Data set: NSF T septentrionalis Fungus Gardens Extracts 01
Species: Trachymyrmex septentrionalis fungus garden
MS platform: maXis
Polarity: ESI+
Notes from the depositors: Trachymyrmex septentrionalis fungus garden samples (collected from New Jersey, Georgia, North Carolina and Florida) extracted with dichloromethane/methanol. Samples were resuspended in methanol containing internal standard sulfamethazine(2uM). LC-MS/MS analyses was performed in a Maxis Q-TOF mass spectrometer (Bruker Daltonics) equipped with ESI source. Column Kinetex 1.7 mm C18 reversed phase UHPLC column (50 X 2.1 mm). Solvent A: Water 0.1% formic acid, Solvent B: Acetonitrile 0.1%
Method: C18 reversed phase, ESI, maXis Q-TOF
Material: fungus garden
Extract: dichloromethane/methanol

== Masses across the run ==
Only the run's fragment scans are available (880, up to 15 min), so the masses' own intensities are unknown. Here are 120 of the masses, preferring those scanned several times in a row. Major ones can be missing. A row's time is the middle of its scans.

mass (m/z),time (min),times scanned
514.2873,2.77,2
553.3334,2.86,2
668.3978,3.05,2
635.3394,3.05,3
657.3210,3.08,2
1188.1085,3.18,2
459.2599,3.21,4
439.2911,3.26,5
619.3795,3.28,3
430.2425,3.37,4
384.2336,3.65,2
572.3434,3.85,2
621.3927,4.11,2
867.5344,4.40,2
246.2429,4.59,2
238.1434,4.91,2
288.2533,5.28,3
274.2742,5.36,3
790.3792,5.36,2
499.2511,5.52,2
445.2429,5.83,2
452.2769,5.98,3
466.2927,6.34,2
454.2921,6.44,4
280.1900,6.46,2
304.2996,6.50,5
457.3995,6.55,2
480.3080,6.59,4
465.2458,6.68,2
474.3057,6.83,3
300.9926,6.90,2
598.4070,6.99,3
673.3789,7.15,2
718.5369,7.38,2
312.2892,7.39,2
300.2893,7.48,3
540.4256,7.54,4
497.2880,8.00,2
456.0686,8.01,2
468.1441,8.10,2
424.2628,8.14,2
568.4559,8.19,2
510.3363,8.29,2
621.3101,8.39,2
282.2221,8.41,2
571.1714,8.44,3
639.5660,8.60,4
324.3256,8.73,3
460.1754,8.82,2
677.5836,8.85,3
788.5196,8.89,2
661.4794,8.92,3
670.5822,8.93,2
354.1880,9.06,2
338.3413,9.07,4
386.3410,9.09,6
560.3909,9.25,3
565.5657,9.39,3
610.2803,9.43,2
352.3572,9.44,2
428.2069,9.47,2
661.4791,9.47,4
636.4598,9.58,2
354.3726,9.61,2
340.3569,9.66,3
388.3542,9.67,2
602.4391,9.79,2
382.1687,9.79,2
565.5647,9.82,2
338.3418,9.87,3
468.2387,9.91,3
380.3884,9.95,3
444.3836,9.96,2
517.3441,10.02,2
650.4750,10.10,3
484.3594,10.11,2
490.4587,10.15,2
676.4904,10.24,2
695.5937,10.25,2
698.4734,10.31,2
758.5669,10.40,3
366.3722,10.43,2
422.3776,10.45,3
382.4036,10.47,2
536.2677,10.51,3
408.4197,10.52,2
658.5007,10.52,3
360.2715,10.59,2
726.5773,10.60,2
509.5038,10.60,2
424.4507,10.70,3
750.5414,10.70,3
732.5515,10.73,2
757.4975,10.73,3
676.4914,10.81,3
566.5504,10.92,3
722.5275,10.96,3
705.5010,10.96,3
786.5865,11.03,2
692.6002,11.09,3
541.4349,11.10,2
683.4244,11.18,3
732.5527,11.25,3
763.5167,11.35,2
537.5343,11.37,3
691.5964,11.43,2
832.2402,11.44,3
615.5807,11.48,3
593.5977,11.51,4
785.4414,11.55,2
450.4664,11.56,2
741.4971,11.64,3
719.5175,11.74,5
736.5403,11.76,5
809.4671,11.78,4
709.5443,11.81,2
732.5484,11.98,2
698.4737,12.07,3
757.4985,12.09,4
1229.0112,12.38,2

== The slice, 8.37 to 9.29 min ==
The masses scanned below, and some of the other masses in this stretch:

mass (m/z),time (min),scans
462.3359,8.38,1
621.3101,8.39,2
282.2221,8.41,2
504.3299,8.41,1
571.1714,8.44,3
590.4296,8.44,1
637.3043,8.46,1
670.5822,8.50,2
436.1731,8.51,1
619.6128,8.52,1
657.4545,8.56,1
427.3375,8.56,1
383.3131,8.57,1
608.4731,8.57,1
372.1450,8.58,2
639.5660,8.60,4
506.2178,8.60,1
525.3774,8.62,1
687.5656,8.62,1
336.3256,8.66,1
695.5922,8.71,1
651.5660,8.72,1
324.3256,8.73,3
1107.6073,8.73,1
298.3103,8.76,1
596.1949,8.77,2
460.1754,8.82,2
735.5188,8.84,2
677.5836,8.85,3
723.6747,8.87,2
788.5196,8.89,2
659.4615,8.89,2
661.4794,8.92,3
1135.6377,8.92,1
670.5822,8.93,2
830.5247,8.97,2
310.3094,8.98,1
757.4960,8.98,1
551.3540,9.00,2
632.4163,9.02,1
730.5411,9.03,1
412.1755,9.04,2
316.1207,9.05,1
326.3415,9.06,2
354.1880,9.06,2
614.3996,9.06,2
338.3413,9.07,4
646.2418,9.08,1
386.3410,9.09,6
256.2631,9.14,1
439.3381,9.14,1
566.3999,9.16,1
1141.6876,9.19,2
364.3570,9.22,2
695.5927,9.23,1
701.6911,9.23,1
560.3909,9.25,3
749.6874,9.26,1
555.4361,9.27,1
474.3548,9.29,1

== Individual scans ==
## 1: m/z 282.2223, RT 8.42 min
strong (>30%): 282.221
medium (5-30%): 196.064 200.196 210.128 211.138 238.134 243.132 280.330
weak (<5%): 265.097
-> Best ion formula, uncertain: C20H28N+. A better scan would help confirm this.

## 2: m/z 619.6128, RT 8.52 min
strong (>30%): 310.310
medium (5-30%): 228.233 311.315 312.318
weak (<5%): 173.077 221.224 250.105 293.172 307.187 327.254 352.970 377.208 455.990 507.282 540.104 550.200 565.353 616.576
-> Best ion formula, uncertain: C40H79N2O2+. Another ion of the same compound would help confirm this. (p = 0.62).
Peaks: 310.310 = C20H40NO+

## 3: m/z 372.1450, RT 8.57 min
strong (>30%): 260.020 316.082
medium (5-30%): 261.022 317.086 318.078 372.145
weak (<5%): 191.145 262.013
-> C21H26NOS2+; most likely C21H25NOS2 as [M+H]+. No structure assigned. (p = 0.93). Class: Benzothiazoles.
Ranked candidates for C21H25NOS2 [M+H]+: CC(C)(C)c1cc(Sc2nc3ccccc3s2)cc(C(C)(C)C)c1O (in silico) (0.19) | CC(C)(C)c1cc(Sc2nc3ccccc3s2)c(O)c(C(C)(C)C)c1 (in silico) (0.04) | other (0.77)
Peaks: 372.145 = precursor | 316.082 = C17H18NOS2+ | 260.020 = C13H10NOS2+

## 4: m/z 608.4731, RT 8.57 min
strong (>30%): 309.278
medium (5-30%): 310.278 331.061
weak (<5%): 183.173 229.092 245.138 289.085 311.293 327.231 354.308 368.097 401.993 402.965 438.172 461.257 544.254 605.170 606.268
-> C32H66NO9+; most likely C32H62O9 as [M+NH4]+. No structure assigned. A better scan would help confirm this. (p = 0.92).
Ranked candidates for C32H62O9 [M+NH4]+: CCCCCCCCC=CCCCCCCCC(=O)OCCOCCOCCOCCOCCOCCOCCO (in silico) (0.17) | other (0.83)
Peaks: 327.231 = C22H31O2+ | 309.278 = C20H37O2+

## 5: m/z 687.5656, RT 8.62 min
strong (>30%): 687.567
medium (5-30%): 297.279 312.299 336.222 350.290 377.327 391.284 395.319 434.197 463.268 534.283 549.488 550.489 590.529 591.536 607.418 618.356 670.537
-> Best ion formula, uncertain: C40H76N2NaO5+. Another ion of the same compound would help confirm this.

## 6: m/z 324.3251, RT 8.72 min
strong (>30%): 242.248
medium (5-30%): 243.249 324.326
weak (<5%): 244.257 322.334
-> C21H42NO+; most likely C21H41NO as [M+H]+. No structure assigned. (p = 0.96).
Ranked candidates for C21H41NO [M+H]+: CCCCCCCCCCCCCCC(=O)NC1CCCCC1 (in silico) (0.10) | other (0.90)
Peaks: 324.326 = precursor | 242.248 = C15H32NO+

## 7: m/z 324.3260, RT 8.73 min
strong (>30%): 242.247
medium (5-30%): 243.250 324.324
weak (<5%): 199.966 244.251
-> C21H42NO+; most likely C21H41NO as [M+H]+. No structure assigned. (p = 0.96).
Ranked candidates for C21H41NO [M+H]+: CCCCCCCCCCCCCCC(=O)NC1CCCCC1 (in silico) (0.10) | other (0.90)
Peaks: 324.324 = precursor | 242.247 = C15H32NO+

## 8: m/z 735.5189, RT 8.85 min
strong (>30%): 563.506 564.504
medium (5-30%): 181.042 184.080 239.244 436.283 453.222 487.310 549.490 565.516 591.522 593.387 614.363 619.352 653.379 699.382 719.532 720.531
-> The ion is C39H76O10P+. A better scan would help confirm this.

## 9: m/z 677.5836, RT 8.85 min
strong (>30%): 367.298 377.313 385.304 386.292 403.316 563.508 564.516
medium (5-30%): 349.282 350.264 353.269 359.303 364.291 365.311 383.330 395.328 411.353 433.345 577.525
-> Best ion formula, uncertain: C41H77N2O5+. A better scan would help confirm this. (p = 0.75).
Ranked candidates for C41H76N2O5 [M+H]+: CCCCCC=CCC=CCCCCCCCCCC(=O)OC(CCCCCCCC)CCCCCCC(=O)NC(CCCN)C(=O)O (0.17) | other (0.83)
Peaks: 564.516 = C39H66NO+ | 563.508 = C39H65NO+• | 403.316 = C21H43N2O5+ | 395.328 = C23H43N2O3+ | 385.304 = C21H41N2O4+ | 367.298 = C26H39O+ | 353.269 = C21H37O4+

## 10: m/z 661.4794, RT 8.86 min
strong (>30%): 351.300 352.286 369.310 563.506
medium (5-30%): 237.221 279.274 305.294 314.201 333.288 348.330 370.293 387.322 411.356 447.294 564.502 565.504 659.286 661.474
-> Probably PA 33:1, C36H69O8P, as [M+H]+.

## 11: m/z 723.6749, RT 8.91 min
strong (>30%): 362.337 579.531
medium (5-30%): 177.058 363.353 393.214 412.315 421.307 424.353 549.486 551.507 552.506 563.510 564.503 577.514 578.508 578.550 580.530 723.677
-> Best ion formula, uncertain: C48H87N2O2+. Another ion of the same compound would help confirm this. Some main peaks are unassigned, so the spectrum may be mixed.

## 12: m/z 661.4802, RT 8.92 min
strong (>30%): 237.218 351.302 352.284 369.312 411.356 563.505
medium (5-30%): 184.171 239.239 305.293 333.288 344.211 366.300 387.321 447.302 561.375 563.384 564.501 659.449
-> Best ion formula, uncertain: C38H65N2O7+. A better scan would help confirm this. (p = 0.75).
Peaks: 563.384 = C35H51N2O4+ | 387.321 = C21H43N2O4+ | 369.312 = C21H41N2O3+ | 366.300 = C22H40NO3+ | 352.284 = C21H38NO3+ | 351.302 = C21H39N2O2+ | 333.288 = C21H37N2O+

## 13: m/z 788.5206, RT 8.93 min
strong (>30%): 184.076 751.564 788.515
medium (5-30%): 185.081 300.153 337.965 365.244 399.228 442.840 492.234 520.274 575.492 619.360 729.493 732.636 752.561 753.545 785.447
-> The ion is C43H76NNaO8P+. Another ion of the same compound would help confirm this.

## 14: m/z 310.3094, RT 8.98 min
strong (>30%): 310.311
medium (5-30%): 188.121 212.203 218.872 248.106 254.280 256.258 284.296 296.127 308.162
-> Best ion formula, uncertain: C20H40NO+. A better scan would help confirm this.

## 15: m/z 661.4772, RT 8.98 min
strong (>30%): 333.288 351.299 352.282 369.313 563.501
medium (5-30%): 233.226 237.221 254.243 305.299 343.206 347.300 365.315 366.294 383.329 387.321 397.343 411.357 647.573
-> Best ion formula, uncertain: C38H65N2O7+. (p = 0.78).
Peaks: 411.357 = C24H47N2O3+ | 397.343 = C23H45N2O3+ | 387.321 = C21H43N2O4+ | 383.329 = C27H43O+ | 369.313 = C21H41N2O3+ | 365.315 = C22H41N2O2+ | 351.299 = C21H39N2O2+ | 343.206 = C25H27O+ | 333.288 = C21H37N2O+ | 237.221 = C16H29O+ | 233.226 = C17H29+

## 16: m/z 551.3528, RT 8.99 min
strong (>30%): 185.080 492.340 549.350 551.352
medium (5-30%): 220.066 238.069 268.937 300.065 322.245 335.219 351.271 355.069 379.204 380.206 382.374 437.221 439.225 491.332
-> Best ion formula, uncertain: C29H52NaO8+. A better scan would help confirm this.

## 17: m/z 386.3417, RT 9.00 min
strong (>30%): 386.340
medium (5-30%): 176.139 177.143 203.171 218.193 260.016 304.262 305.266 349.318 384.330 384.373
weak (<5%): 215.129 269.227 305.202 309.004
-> Best ion formula, uncertain: C26H44NO+. A better scan would help confirm this.

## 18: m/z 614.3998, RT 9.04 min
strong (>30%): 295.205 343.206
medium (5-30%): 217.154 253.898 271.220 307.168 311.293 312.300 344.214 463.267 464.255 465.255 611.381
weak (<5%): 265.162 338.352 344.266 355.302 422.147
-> Best ion formula, uncertain: C43H52NO2+. A better scan would help confirm this. (p = 0.69).
Peaks: 343.206 = C25H27O+ | 311.293 = C20H39O2+ | 307.168 = C21H23O2+ | 295.205 = C21H27O+

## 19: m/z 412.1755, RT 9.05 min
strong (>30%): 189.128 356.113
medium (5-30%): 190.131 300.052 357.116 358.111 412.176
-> Reads as metal adduct ion. (p = 0.54)

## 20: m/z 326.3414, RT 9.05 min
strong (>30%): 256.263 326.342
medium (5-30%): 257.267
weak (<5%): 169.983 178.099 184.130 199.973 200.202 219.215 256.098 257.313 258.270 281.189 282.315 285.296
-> [M+H]+ of C21H43NO; a weak lead is amylamine-C16:0, CCCCCCCCCCCCCCCC(=O)NCCCCC or something close to it. A better scan would help confirm this. (p = 0.67).
Ranked candidates for C21H43NO [M+H]+: amylamine-C16:0, CCCCCCCCCCCCCCCC(=O)NCCCCC (0.20) | other (0.80)
Peaks: 326.342 = precursor | 256.263 = C16H34NO+

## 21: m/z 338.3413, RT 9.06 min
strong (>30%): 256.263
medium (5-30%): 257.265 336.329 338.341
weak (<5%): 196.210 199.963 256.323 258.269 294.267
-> [M+H]+ of C22H43NO; a weak lead is N-cyclohexylhexadecanamide, CCCCCCCCCCCCCCCC(=O)NC1CCCCC1 or something close to it. A better scan would help confirm this. (p = 0.67).
Peaks: 338.341 = precursor | 256.263 = C16H34NO+

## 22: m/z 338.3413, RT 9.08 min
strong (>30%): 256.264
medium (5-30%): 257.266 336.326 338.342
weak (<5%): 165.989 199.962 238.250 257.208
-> [M+H]+ of C22H43NO; a weak lead is N-cyclohexylhexadecanamide, CCCCCCCCCCCCCCCC(=O)NC1CCCCC1 or something close to it. A better scan would help confirm this. (p = 0.67).
Peaks: 338.342 = precursor | 256.264 = C16H34NO+

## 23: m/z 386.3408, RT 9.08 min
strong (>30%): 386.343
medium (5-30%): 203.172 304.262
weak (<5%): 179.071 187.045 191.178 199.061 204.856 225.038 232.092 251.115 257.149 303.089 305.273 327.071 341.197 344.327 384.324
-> Best ion formula, uncertain: C26H44NO+. A better scan would help confirm this.

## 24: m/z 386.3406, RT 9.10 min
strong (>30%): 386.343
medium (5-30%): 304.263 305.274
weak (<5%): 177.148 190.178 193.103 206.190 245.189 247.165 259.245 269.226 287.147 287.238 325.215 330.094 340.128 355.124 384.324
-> Best ion formula, uncertain: C26H44NO+. (p = 0.81).
Ranked candidates for C26H43NO [M+H]+: CC1CCC2C(CCC3C2CCC2(C)C(C(=O)NC4CCCCC4)CCC32)C1 (0.13) | CC1CCC2C(CCC3C2CCC2(C)C(C(=O)N4CCCCCC4)CCC32)C1 (0.06) | C=C1CCC2C(CC)(CCC3C(C)(C(=O)NC4CCCCC4)CCCC23C)C1 (0.04) | other (0.77)
Peaks: 386.343 = precursor | 304.263 = C20H34NO+ | 269.226 = C20H29+ | 245.189 = C17H25O+ | 206.190 = C14H24N+

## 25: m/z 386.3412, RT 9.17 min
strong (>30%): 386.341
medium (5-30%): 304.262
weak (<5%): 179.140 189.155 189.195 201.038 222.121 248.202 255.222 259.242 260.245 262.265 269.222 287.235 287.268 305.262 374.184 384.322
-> Best ion formula, uncertain: C26H44NO+. A better scan would help confirm this. (p = 0.76).
Peaks: 386.341 = precursor | 304.262 = C20H34NO+ | 259.242 = C19H31+

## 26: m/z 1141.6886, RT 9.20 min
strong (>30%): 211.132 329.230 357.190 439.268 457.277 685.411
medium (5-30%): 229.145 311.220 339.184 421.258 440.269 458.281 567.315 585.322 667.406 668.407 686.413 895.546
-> C60H101O20+; most likely C60H100O20 as [M+H]+. No structure assigned. (p = 0.74).
Peaks: 895.546 = C41H83O20+ | 667.406 = C36H59O11+ | 457.277 = C24H41O8+ | 439.268 = C24H39O7+ | 421.258 = C24H37O6+ | 357.190 = C18H29O7+ | 311.220 = C18H31O4+ | 211.132 = C12H19O3+

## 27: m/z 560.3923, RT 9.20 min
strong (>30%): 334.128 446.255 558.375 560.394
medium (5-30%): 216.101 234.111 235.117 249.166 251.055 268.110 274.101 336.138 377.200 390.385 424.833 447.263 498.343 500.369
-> Best ion formula, uncertain: C31H55NNaO6+. A better scan would help confirm this.

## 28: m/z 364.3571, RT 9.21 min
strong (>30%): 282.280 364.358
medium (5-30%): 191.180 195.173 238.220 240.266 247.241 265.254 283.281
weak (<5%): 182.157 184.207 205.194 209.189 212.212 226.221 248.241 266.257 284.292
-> Best ion formula, uncertain: C24H46NO+. A better scan would help confirm this.

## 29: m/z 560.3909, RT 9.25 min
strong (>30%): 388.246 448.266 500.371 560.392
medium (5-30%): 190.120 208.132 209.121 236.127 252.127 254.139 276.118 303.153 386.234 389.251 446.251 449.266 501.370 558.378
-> C31H55NNaO6+; most likely C31H55NO6 as [M+Na]+. No structure assigned. (p = 0.79).
Peaks: 560.392 = precursor | 500.371 = C29H51NNaO4+ | 448.266 = C23H39NNaO6+ | 446.251 = C23H37NNaO6+ | 388.246 = C21H35NNaO4+ | 254.139 = C13H20NO4+ | 236.127 = C13H18NO3+ | 208.132 = C12H18NO2+ | 190.120 = C10H17NNaO+

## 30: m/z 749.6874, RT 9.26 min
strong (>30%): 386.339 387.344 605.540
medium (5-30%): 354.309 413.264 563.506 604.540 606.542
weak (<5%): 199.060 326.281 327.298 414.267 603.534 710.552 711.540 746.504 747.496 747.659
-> Best ion formula, uncertain: C48H90N2NaO2+. A better scan would help confirm this. (p = 0.79).
Peaks: 605.540 = C39H70N2NaO+ | 604.540 = C40H71NNaO+ | 386.339 = C24H45NNaO+

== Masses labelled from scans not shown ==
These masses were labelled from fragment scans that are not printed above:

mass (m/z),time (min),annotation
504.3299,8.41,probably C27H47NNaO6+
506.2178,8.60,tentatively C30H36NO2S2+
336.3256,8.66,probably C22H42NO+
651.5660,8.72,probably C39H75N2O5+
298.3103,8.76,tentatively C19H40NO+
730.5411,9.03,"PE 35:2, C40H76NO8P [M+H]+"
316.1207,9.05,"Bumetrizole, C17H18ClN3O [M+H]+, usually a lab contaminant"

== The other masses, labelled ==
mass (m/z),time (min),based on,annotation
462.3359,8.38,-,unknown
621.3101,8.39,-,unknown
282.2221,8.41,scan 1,tentatively C20H28N+
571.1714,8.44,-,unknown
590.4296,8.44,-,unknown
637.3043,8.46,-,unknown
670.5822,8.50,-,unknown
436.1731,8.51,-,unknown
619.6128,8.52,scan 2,tentatively C40H79N2O2+
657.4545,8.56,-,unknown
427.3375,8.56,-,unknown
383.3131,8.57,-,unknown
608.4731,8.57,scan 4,probably C32H62O9 [M+NH4]+
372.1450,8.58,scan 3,probably C21H25NOS2 [M+H]+
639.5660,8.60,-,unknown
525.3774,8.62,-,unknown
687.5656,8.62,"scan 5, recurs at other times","tentatively C40H76N2NaO5+ (perhaps background, or a peak's tail)"
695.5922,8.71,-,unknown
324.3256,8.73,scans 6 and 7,probably C21H41NO [M+H]+
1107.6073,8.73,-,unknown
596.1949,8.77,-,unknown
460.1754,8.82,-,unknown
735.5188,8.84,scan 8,probably C39H76O10P+
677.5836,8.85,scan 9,tentatively C41H77N2O5+
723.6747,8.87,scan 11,tentatively C48H87N2O2+ (the spectrum may be mixed)
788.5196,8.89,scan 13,probably C43H76NNaO8P+
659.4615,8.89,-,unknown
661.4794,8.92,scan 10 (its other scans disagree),"likely PA 33:1, C36H69O8P [M+H]+"
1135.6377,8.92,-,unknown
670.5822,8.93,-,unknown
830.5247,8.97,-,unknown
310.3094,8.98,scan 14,tentatively C20H40NO+
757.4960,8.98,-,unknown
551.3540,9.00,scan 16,tentatively C29H52NaO8+
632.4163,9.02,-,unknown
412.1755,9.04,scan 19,probably a metal adduct ion
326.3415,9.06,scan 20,"tentatively amylamine-C16:0 or an isomer, C21H43NO [M+H]+, usually a lab contaminant"
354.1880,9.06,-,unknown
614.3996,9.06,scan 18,tentatively C43H52NO2+
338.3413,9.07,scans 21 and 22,"tentatively N-cyclohexylhexadecanamide or an isomer, C22H43NO [M+H]+, usually a lab contaminant"
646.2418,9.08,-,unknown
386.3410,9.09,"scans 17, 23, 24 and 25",tentatively C26H44NO+
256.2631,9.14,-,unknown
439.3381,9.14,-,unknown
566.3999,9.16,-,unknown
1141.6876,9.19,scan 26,probably C60H100O20 [M+H]+
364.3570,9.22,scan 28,tentatively C24H46NO+
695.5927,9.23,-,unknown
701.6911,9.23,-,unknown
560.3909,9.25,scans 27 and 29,probably C31H55NO6 [M+Na]+
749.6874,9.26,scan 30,tentatively C48H90N2NaO2+
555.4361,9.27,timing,probably [M+NH4]+ of the molecule that gives 560.3909 (C31H55NO6)
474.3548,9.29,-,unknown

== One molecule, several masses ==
- At 9.25 min, 2 masses probably come from one molecule, C31H55NO6: 560.3909 [M+Na]+ and 555.4361 [M+NH4]+.